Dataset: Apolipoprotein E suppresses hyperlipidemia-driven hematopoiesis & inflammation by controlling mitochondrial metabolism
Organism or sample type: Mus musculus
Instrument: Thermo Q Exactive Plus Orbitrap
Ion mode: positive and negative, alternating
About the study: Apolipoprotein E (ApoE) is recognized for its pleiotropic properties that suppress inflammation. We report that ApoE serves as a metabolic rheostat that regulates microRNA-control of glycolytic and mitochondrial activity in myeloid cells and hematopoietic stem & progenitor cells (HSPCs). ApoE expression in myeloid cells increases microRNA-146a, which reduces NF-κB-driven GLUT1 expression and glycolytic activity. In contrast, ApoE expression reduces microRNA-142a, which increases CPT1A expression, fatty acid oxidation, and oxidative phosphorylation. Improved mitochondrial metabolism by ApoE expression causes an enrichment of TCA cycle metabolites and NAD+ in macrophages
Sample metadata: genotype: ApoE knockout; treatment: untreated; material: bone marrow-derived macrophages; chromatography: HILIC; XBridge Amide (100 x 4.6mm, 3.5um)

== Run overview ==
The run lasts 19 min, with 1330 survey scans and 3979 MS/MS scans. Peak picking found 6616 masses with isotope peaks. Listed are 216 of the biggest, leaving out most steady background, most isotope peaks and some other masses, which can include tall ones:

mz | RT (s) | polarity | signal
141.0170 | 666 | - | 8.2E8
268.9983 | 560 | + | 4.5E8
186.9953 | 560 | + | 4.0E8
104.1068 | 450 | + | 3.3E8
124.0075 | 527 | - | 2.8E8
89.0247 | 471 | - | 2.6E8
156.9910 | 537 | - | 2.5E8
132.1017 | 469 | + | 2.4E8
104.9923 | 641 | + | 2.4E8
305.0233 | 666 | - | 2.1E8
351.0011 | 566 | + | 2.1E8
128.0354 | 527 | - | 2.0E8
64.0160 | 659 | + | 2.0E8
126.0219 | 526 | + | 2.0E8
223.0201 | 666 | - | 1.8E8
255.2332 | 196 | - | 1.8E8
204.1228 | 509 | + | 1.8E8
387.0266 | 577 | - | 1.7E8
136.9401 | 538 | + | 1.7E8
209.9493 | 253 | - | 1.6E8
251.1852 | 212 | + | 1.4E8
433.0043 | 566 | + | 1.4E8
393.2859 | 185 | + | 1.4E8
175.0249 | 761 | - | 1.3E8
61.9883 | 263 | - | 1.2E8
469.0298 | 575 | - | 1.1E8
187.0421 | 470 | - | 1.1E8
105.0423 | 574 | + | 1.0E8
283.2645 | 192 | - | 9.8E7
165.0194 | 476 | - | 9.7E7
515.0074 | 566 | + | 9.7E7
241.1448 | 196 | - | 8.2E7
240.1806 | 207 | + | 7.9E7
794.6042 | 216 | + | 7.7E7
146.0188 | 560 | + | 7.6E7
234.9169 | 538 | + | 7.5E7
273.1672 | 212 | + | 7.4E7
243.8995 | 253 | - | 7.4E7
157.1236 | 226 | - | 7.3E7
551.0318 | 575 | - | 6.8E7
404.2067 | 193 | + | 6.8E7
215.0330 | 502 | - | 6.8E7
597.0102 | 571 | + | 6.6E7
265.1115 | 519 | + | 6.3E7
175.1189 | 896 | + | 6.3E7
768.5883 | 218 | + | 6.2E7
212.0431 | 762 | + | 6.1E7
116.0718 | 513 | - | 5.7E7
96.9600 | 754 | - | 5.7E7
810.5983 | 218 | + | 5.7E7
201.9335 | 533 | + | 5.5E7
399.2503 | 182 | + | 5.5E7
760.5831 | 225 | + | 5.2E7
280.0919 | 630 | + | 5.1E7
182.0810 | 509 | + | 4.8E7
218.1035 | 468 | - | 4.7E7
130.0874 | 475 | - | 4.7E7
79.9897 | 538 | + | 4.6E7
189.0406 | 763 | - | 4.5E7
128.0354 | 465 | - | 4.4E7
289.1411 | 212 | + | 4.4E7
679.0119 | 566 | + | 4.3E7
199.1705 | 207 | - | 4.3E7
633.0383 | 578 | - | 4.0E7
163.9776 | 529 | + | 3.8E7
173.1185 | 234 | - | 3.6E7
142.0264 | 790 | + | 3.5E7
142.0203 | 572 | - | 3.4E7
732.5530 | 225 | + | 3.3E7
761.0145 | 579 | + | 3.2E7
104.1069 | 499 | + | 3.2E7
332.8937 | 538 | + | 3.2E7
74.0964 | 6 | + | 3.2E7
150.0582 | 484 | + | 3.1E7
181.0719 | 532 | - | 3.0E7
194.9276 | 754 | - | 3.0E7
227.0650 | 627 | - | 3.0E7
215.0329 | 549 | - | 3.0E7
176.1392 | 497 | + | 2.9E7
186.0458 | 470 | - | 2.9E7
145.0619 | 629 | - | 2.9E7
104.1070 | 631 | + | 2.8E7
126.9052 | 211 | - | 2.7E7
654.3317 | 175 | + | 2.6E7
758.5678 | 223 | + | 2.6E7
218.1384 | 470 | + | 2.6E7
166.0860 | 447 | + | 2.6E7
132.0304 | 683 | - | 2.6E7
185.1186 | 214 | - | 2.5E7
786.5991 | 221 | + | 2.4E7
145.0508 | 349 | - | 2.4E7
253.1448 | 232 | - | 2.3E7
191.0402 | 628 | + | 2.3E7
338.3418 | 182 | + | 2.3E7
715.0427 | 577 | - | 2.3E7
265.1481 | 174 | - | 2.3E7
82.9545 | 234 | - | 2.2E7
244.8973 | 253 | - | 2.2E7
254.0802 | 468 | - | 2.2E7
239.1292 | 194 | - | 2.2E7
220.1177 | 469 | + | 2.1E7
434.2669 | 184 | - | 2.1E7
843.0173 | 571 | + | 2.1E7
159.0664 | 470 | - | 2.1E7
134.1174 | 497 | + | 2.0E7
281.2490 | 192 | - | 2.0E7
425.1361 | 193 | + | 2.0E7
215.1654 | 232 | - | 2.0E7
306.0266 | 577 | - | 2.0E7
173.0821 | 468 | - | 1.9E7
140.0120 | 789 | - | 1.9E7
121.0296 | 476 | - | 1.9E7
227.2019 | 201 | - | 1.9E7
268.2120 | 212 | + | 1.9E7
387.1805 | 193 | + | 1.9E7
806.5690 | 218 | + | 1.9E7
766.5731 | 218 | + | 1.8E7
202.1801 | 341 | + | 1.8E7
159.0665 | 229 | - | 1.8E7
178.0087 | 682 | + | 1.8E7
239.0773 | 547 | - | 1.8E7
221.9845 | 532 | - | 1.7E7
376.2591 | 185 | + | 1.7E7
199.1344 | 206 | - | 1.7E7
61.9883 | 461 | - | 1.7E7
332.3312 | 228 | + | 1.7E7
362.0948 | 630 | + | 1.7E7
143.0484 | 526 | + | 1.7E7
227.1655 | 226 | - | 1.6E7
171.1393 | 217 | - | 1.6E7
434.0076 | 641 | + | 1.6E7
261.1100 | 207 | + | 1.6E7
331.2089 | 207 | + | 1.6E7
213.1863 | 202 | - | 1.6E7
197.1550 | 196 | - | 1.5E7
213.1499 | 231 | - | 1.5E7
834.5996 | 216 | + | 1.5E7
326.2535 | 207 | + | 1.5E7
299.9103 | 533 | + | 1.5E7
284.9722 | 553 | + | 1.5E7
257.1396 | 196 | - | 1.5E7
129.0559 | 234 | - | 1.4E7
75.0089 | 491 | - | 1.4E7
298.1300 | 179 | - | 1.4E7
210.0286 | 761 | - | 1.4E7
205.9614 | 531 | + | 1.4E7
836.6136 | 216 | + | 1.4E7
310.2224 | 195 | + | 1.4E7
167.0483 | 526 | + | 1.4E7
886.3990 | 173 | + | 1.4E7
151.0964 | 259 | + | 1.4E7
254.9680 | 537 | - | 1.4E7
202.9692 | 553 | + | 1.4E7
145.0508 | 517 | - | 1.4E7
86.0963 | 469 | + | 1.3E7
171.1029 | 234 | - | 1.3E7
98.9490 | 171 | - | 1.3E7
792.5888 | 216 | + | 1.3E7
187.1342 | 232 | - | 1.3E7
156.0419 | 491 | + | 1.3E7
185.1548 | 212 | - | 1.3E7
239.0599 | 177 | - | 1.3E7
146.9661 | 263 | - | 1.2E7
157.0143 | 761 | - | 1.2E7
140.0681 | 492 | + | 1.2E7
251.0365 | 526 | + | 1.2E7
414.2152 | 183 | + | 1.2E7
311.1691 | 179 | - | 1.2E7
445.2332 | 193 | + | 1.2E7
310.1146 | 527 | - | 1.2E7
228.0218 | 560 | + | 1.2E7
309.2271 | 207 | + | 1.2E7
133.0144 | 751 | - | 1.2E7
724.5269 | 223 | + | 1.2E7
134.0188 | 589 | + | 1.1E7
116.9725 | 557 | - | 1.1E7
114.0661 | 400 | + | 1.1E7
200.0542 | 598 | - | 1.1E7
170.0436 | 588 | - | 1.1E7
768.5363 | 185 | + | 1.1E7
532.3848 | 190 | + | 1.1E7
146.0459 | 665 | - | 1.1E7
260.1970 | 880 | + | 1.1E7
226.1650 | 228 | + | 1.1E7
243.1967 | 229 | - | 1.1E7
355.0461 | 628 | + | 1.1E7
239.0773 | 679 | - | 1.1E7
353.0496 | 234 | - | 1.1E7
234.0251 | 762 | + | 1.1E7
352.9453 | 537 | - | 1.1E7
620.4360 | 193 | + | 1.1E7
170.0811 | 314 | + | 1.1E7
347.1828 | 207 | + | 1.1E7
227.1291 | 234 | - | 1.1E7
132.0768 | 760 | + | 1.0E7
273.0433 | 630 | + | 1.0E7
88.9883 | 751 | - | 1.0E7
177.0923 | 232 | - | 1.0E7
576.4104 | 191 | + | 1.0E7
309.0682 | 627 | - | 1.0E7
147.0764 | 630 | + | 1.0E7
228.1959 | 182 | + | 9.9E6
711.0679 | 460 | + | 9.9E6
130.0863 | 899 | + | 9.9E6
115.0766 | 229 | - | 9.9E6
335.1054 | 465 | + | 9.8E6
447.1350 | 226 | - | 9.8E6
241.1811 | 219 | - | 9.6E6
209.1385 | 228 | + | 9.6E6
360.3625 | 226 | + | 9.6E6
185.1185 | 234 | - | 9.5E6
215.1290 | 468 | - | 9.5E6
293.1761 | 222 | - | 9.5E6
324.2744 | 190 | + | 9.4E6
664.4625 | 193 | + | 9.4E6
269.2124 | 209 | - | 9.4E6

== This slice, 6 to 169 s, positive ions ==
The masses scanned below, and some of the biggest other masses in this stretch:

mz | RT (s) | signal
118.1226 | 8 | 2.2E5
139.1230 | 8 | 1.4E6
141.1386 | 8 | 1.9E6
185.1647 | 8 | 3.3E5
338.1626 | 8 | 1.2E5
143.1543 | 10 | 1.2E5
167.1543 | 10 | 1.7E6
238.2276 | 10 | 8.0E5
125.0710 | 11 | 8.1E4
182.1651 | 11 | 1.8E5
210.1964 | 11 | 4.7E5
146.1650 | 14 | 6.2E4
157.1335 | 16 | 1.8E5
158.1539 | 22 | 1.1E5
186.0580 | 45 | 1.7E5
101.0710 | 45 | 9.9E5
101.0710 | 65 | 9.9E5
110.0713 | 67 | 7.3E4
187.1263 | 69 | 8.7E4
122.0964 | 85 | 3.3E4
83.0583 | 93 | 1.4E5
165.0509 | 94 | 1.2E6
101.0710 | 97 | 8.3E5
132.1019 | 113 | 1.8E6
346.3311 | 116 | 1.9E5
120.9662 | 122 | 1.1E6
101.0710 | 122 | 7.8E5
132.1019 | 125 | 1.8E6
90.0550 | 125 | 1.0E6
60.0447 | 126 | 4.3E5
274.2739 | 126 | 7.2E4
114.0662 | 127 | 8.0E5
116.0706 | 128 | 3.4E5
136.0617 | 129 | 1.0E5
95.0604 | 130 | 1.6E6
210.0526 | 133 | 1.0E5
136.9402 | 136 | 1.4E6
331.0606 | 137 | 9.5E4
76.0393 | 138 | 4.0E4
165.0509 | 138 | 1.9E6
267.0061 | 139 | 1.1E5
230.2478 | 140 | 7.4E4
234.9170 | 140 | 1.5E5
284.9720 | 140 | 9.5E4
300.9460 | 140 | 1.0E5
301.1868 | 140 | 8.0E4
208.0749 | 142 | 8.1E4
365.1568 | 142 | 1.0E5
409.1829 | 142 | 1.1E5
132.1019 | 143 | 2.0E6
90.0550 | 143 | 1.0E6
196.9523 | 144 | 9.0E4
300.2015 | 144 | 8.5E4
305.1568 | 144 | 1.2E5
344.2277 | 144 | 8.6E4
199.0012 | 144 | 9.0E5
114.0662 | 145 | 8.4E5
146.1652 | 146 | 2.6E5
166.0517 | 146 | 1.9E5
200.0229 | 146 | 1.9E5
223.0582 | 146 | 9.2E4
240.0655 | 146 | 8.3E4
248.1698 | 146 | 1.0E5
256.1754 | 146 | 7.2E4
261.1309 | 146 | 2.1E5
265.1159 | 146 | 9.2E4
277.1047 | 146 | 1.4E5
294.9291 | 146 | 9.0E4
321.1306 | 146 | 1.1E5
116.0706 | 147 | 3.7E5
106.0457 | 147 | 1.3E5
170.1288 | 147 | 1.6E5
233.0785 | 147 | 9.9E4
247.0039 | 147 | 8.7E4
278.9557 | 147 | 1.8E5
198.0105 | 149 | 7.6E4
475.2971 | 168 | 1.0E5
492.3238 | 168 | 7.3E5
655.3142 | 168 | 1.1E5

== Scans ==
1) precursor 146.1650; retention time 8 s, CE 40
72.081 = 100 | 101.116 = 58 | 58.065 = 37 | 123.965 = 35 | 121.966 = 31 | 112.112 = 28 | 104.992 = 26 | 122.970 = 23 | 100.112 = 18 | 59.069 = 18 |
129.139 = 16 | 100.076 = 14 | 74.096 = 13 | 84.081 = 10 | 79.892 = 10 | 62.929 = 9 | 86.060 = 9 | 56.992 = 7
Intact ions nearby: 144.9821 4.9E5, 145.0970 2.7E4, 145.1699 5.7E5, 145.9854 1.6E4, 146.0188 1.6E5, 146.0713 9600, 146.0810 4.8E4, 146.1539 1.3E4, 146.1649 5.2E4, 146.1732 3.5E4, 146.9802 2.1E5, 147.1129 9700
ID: [M+H]+ of C7H19N3; probably spermidine, NCCCCNCCCN or a near isomer. Some main peaks are unassigned, so the spectrum may be mixed. The spectrum may be mixed.

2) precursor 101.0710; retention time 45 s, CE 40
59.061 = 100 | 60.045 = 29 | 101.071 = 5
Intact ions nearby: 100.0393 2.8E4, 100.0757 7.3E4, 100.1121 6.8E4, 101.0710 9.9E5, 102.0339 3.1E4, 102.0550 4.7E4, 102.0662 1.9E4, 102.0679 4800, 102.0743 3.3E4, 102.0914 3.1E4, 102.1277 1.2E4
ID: Likely formula C4H8N2O ([M+H]+, ion C4H9N2O+). This scan alone may not settle the call. (p = 0.91).
Possible structures for C4H8N2O [M+H]+ (probability): N-(methyliminomethyl)acetamide, CN=CNC(C)=O (7%) | N-(1-aminoethylidene)acetamide, CC(=O)N=C(C)N (5%) | not listed (88%)
Assigned peaks: 101.071 C4H9N2O+ (precursor) | 60.045 C2H6NO+ loss of C2H3N | 59.061 C2H7N2+ loss of C2H2O

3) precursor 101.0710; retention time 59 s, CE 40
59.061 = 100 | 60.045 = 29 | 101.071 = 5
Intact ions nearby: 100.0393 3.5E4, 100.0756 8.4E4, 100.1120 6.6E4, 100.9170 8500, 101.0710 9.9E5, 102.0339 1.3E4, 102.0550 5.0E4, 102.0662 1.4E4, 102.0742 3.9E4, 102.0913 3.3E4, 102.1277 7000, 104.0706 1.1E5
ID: Likely formula C4H8N2O ([M+H]+, ion C4H9N2O+). This scan alone may not settle the call. (p = 0.91).
Possible structures for C4H8N2O [M+H]+ (probability): N-(methyliminomethyl)acetamide, CN=CNC(C)=O (7%) | N-(1-aminoethylidene)acetamide, CC(=O)N=C(C)N (5%) | not listed (88%)
Assigned peaks: 101.071 C4H9N2O+ (precursor) | 60.045 C2H6NO+ loss of C2H3N | 59.061 C2H7N2+ loss of C2H2O

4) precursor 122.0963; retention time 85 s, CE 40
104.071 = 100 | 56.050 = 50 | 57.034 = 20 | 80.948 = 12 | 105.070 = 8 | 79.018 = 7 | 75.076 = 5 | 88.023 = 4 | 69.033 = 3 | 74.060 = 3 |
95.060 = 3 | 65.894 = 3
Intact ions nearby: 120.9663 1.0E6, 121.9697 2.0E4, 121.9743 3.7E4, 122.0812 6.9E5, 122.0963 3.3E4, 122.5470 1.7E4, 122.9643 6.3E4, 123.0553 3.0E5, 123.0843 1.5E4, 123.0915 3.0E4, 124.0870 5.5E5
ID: The ion is C8H12N+. The spectrum may be mixed.

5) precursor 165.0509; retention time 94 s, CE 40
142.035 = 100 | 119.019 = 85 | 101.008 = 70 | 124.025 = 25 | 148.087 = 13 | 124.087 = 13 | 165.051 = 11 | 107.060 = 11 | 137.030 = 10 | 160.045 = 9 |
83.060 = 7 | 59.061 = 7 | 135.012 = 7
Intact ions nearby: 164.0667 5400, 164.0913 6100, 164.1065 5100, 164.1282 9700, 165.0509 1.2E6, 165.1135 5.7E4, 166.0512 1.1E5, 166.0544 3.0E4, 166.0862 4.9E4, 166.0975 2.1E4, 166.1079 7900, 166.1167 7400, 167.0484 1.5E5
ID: Probably not a sample metabolite as such: magnesium adduct ion, MgC6H9N2O2+. (p = 0.94)

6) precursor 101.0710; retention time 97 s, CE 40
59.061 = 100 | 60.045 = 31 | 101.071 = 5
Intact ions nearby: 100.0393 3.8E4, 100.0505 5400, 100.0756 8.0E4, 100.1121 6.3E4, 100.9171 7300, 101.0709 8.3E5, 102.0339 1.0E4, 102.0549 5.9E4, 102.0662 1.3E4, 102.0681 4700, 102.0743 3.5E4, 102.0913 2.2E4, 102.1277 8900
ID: The ion is C4H9N2O+. This scan alone may not settle the call. (p = 0.98).
Assigned peaks: 101.071 C4H9N2O+ (precursor) | 60.045 C2H6NO+ loss of C2H3N | 59.061 C2H7N2+ loss of C2H2O

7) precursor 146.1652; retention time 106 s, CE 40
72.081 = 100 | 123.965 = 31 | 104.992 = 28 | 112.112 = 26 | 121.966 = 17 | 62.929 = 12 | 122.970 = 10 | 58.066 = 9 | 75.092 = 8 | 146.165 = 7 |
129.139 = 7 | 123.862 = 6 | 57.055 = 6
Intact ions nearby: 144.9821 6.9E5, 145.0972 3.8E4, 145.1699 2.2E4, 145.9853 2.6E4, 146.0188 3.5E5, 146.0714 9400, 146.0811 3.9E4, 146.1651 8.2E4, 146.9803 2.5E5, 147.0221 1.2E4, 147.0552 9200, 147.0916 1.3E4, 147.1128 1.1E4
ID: [M+H]+ of C7H19N3: spermidine, NCCCCNCCCN, or an isomer much like it. The spectrum may be mixed.

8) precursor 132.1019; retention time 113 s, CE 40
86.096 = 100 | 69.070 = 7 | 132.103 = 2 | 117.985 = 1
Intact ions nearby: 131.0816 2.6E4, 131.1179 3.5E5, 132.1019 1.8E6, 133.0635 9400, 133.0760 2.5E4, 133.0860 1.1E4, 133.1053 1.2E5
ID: Likely formula C6H13NO2 ([M+H]+, ion C6H14NO2+). (p = 0.77).
Possible structures for C6H13NO2 [M+H]+ (probability): Leucine, CC(C)CC(N)C(=O)O (34%) | Isoleucine, CCC(C)C(N)C(=O)O (8%) | Norleucine, CCCCC(N)C(=O)O (4%) | not listed (54%)
Assigned peaks: 132.103 C6H14NO2+ (precursor) | 86.096 C5H12N+ loss of CH2O2 | 69.070 C5H9+ loss of CH5NO2

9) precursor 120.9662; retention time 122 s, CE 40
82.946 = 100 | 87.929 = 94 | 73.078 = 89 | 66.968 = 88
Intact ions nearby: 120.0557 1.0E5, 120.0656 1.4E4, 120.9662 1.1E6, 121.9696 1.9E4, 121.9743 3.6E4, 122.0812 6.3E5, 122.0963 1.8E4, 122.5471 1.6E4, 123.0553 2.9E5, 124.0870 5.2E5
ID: Reads as inorganic or metal-containing ion. (p = 0.65)

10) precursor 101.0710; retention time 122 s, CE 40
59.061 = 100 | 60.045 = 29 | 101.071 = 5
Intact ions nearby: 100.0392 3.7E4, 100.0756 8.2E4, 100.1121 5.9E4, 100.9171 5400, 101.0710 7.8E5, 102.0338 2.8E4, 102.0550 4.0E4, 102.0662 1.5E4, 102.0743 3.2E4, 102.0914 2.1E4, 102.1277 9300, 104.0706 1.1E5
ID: Likely formula C4H8N2O ([M+H]+, ion C4H9N2O+). This scan alone may not settle the call. (p = 0.91).
Possible structures for C4H8N2O [M+H]+ (probability): N-(methyliminomethyl)acetamide, CN=CNC(C)=O (7%) | N-(1-aminoethylidene)acetamide, CC(=O)N=C(C)N (5%) | not listed (88%)
Assigned peaks: 101.071 C4H9N2O+ (precursor) | 60.045 C2H6NO+ loss of C2H3N | 59.061 C2H7N2+ loss of C2H2O

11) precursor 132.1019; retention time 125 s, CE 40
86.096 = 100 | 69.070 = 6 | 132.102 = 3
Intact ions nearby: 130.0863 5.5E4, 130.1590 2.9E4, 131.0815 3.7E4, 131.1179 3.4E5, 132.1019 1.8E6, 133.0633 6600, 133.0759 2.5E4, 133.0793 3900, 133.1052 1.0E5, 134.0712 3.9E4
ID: [M+H]+ of C6H13NO2; a weak lead is Isoleucine, CCC(C)C(N)C(=O)O or something close to it. (p = 0.53). Likely class: Carboxylic acids and derivatives.
Possible structures for C6H13NO2 [M+H]+ (probability): Isoleucine, CCC(C)C(N)C(=O)O (32%) | Leucine, CC(C)CC(N)C(=O)O (9%) | Norleucine, CCCCC(N)C(=O)O (3%) | not listed (56%)
Assigned peaks: 132.102 C6H14NO2+ (precursor) | 86.096 C5H12N+ loss of CH2O2 | 69.070 C5H9+ loss of CH5NO2

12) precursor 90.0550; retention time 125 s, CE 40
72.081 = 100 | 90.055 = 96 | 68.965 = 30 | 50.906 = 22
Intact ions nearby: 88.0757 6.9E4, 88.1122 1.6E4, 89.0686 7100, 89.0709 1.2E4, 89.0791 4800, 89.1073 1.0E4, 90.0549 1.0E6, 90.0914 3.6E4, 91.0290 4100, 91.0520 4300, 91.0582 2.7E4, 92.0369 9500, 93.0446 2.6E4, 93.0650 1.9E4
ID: The ion is C3H8NO2+.

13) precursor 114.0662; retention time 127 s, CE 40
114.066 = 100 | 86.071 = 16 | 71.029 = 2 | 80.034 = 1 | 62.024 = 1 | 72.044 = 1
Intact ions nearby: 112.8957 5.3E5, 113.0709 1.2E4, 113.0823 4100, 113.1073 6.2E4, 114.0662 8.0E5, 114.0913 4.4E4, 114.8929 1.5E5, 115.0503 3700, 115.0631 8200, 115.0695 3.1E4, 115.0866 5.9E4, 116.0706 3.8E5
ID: [M+H]+ of C4H7N3O; best candidate, uncertain: Creatinine, CN1CC(=O)NC1=N. (p = 0.63).
Possible structures (probability): Creatinine, CN1CC(=O)NC1=N as [M+H]+ (63%) | Creatine, CN(CC(=O)O)C(=N)N as [M+H-H2O]+ (3%) | not listed (34%)
Assigned peaks: 114.066 C4H8N3O+ (precursor) | 86.071 C3H8N3+ loss of CO | 72.044 C3H6NO+ loss of CH2N2

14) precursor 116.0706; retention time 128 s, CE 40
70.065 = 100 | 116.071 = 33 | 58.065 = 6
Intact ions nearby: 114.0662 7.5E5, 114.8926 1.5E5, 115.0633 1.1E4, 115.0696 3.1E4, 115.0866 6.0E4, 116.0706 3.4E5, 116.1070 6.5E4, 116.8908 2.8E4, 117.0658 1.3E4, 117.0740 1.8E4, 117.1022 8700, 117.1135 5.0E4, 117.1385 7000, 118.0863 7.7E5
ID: [M+H]+ of C5H9NO2; probably Proline, O=C(O)C1CCCN1 or a near isomer. (p = 0.84). Likely class: Carboxylic acids and derivatives.
Possible structures for C5H9NO2 [M+H]+ (probability): Proline, O=C(O)C1CCCN1 (49%) | not listed (51%)
Assigned peaks: 116.071 C5H10NO2+ (precursor) | 70.065 C4H8N+ loss of CH2O2 | 58.065 C3H8N+ loss of C2H2O2

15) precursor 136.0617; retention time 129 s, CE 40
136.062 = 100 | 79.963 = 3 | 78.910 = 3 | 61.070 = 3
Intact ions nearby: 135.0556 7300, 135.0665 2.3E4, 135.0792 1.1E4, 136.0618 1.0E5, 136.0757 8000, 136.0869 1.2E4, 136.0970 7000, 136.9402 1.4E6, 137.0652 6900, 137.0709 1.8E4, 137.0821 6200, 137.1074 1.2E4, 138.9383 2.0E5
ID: Best ion formula, uncertain: C5H6N5+.

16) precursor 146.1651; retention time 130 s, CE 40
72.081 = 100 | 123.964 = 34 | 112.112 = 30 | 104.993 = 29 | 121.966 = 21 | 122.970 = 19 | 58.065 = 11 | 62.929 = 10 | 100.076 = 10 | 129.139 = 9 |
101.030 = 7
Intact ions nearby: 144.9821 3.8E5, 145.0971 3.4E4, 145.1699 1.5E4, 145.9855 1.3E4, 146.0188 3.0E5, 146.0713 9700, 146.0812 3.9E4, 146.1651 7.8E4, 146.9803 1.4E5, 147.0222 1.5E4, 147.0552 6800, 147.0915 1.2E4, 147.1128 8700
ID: [M+H]+ of C7H19N3; probably spermidine, NCCCCNCCCN or a near isomer. The spectrum may be mixed.

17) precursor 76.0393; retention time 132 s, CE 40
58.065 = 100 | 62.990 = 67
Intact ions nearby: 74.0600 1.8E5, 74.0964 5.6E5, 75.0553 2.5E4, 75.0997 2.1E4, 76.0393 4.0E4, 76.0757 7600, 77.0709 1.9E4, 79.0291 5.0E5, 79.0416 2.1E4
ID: The ion is C2H6NO2+. This scan alone may not settle the call. Some main peaks are unassigned, so the spectrum may be mixed.

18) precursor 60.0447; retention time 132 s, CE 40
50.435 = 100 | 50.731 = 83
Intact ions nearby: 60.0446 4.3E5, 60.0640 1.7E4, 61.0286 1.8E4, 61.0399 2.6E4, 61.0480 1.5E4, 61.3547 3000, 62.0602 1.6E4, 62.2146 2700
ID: The ion is C2H6NO+. Possibly formed in the source. Some main peaks are unassigned, so the spectrum may be mixed.

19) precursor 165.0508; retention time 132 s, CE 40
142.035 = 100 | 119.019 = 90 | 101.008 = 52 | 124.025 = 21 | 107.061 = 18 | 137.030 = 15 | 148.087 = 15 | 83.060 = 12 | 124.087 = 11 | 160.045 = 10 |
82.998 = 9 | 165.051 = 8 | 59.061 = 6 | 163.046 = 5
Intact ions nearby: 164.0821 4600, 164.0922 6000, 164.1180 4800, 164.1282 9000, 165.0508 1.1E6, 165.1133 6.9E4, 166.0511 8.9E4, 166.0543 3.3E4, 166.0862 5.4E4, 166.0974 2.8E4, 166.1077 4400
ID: Probably not a sample metabolite as such: magnesium adduct ion, MgC6H9N2O2+. (p = 0.94)

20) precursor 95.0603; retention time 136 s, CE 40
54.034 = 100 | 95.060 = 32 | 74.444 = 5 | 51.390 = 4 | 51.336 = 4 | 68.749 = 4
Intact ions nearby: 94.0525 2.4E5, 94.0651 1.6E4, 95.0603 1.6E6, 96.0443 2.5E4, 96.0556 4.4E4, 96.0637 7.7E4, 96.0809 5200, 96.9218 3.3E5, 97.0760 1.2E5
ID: The ion is C5H7N2+. This scan alone may not settle the call. (p = 0.96).
Assigned peaks: 95.060 C5H7N2+ (precursor) | 54.034 C3H4N+ loss of C2H3N

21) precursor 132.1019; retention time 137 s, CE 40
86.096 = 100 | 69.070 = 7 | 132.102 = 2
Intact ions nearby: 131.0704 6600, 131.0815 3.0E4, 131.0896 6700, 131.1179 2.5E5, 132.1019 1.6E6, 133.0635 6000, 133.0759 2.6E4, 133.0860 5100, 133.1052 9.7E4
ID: [M+H]+ of C6H13NO2; a weak lead is Isoleucine, CCC(C)C(N)C(=O)O or something close to it. (p = 0.53). Likely class: Carboxylic acids and derivatives.
Possible structures for C6H13NO2 [M+H]+ (probability): Isoleucine, CCC(C)C(N)C(=O)O (32%) | Leucine, CC(C)CC(N)C(=O)O (9%) | Norleucine, CCCCC(N)C(=O)O (3%) | not listed (56%)
Assigned peaks: 132.102 C6H14NO2+ (precursor) | 86.096 C5H12N+ loss of CH2O2 | 69.070 C5H9+ loss of CH5NO2

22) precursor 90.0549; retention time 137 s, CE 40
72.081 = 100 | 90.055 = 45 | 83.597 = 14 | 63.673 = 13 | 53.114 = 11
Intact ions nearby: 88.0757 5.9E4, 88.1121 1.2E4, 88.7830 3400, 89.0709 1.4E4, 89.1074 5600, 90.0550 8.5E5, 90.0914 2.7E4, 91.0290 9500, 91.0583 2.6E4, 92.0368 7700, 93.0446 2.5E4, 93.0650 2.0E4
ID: Best ion formula, uncertain: C3H8NO2+. This scan alone may not settle the call. Some main peaks are unassigned, so the spectrum may be mixed.

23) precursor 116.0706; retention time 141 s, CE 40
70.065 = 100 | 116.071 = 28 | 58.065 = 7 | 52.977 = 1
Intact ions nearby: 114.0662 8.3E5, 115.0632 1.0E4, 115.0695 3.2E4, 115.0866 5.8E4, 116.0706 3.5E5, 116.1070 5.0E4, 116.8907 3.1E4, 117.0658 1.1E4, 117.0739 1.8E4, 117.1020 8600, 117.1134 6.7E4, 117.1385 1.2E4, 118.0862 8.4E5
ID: Likely formula C5H9NO2 ([M+H]+, ion C5H10NO2+). (p = 0.71).
Possible structures for C5H9NO2 [M+H]+ (probability): Proline, O=C(O)C1CCCN1 (34%) | not listed (66%)
Assigned peaks: 116.071 C5H10NO2+ (precursor) | 70.065 C4H8N+ loss of CH2O2 | 58.065 C3H8N+ loss of C2H2O2

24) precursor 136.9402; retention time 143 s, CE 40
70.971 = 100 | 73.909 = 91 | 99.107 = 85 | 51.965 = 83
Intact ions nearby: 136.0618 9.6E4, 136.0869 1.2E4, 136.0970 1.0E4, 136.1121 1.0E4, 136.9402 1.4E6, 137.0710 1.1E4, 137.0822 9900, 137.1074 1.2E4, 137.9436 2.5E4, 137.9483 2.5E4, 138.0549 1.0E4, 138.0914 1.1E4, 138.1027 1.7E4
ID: Reads as inorganic or metal-containing ion. (p = 0.65)

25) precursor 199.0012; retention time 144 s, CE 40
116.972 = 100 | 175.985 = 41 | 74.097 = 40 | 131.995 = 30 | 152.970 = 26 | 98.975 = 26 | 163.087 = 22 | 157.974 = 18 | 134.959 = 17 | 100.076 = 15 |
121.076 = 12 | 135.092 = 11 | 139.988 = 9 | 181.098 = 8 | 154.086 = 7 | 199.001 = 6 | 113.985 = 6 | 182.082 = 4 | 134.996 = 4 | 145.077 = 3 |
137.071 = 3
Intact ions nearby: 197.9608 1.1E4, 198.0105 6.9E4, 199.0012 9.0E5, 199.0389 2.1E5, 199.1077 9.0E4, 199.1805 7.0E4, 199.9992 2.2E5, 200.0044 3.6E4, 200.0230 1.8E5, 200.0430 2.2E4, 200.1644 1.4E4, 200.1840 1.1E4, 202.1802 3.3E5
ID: Reads as inorganic or metal-containing ion. (p = 0.80)

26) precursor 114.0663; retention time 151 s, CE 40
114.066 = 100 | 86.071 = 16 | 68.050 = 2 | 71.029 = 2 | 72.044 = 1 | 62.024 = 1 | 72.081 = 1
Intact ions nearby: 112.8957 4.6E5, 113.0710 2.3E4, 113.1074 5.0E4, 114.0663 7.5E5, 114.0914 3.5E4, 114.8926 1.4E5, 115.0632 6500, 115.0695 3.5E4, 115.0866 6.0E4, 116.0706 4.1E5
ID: [M+H]+ of C4H7N3O; best candidate, uncertain: Creatinine, CN1CC(=O)NC1=N. (p = 0.63).
Possible structures (probability): Creatinine, CN1CC(=O)NC1=N as [M+H]+ (63%) | Creatine, CN(CC(=O)O)C(=N)N as [M+H-H2O]+ (3%) | not listed (34%)
Assigned peaks: 114.066 C4H8N3O+ (precursor) | 86.071 C3H8N3+ loss of CO | 72.044 C3H6NO+ loss of CH2N2

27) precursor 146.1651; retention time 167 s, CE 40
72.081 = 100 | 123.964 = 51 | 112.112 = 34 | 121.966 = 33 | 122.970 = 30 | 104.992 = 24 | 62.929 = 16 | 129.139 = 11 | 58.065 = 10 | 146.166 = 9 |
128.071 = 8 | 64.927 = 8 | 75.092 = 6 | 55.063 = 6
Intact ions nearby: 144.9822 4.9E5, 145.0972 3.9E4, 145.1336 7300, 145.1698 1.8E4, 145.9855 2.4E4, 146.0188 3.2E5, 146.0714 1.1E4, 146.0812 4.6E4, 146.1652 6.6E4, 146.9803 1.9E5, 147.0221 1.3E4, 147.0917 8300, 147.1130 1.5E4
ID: [M+H]+ of C7H19N3; probably spermidine, NCCCCNCCCN or a near isomer. Some main peaks are unassigned, so the spectrum may be mixed. The spectrum may be mixed.

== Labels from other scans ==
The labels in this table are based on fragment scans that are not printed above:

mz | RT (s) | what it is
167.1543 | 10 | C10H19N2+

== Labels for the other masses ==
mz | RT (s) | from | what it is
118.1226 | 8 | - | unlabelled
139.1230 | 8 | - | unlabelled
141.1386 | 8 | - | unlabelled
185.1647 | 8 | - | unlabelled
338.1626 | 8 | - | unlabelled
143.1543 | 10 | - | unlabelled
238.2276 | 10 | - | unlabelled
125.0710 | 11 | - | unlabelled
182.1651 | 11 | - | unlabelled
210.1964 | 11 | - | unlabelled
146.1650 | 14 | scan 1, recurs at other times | likely spermidine or an isomer, C7H19N3 [M+H]+ (the spectrum may be mixed) (perhaps background, or a peak's tail)
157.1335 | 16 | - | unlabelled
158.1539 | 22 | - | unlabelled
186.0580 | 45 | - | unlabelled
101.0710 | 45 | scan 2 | probably C4H8N2O [M+H]+
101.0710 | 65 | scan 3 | probably C4H8N2O [M+H]+
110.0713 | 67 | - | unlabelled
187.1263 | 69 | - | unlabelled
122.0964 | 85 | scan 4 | probably C8H12N+ (the spectrum may be mixed)
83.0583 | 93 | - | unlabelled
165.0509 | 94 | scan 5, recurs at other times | probably a magnesium adduct ion (perhaps background, or a peak's tail)
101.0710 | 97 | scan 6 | probably C4H9N2O+
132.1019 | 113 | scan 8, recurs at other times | probably C6H13NO2 [M+H]+ (perhaps background, or a peak's tail)
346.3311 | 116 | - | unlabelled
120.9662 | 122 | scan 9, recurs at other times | probably an inorganic or metal-containing ion (perhaps background, or a peak's tail)
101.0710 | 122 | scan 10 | probably C4H8N2O [M+H]+
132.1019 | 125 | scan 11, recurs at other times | tentatively Isoleucine or an isomer, C6H13NO2 [M+H]+ (perhaps background, or a peak's tail)
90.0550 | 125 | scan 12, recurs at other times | probably C3H8NO2+ (perhaps background, or a peak's tail)
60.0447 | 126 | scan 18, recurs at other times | probably C2H6NO+ (the spectrum may be mixed) (perhaps background, or a peak's tail)
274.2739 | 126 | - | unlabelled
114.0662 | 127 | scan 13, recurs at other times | tentatively Creatinine, C4H7N3O [M+H]+ (perhaps background, or a peak's tail)
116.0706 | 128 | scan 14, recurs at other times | likely Proline or an isomer, C5H9NO2 [M+H]+ (perhaps background, or a peak's tail)
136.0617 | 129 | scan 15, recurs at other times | tentatively C5H6N5+ (perhaps background, or a peak's tail)
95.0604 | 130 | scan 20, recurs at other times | probably C5H7N2+ (perhaps background, or a peak's tail)
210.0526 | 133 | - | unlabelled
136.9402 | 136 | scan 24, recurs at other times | probably an inorganic or metal-containing ion (perhaps background, or a peak's tail)
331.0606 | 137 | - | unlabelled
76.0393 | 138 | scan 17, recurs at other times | probably C2H6NO2+ (the spectrum may be mixed) (perhaps background, or a peak's tail)
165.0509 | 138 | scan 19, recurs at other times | probably a magnesium adduct ion (perhaps background, or a peak's tail)
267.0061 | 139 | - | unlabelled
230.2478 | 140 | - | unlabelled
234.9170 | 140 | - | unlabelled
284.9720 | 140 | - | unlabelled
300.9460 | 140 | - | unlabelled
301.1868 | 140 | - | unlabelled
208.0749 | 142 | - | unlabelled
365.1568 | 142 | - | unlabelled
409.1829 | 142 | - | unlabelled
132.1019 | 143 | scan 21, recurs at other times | tentatively Isoleucine or an isomer, C6H13NO2 [M+H]+ (perhaps background, or a peak's tail)
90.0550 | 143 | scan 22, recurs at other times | tentatively C3H8NO2+ (the spectrum may be mixed) (perhaps background, or a peak's tail)
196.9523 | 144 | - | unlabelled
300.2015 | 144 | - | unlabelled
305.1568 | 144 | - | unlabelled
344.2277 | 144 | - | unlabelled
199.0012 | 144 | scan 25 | probably an inorganic or metal-containing ion
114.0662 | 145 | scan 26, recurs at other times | tentatively Creatinine, C4H7N3O [M+H]+ (perhaps background, or a peak's tail)
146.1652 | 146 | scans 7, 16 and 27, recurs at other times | likely spermidine or an isomer, C7H19N3 [M+H]+ (the spectrum may be mixed) (perhaps background, or a peak's tail)
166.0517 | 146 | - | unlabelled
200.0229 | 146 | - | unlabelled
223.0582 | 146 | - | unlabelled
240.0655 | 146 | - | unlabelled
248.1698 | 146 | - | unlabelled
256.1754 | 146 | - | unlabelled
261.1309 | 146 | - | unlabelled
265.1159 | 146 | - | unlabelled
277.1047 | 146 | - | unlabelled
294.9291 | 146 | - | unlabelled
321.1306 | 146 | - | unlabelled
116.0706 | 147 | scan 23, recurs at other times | probably C5H9NO2 [M+H]+ (perhaps background, or a peak's tail)
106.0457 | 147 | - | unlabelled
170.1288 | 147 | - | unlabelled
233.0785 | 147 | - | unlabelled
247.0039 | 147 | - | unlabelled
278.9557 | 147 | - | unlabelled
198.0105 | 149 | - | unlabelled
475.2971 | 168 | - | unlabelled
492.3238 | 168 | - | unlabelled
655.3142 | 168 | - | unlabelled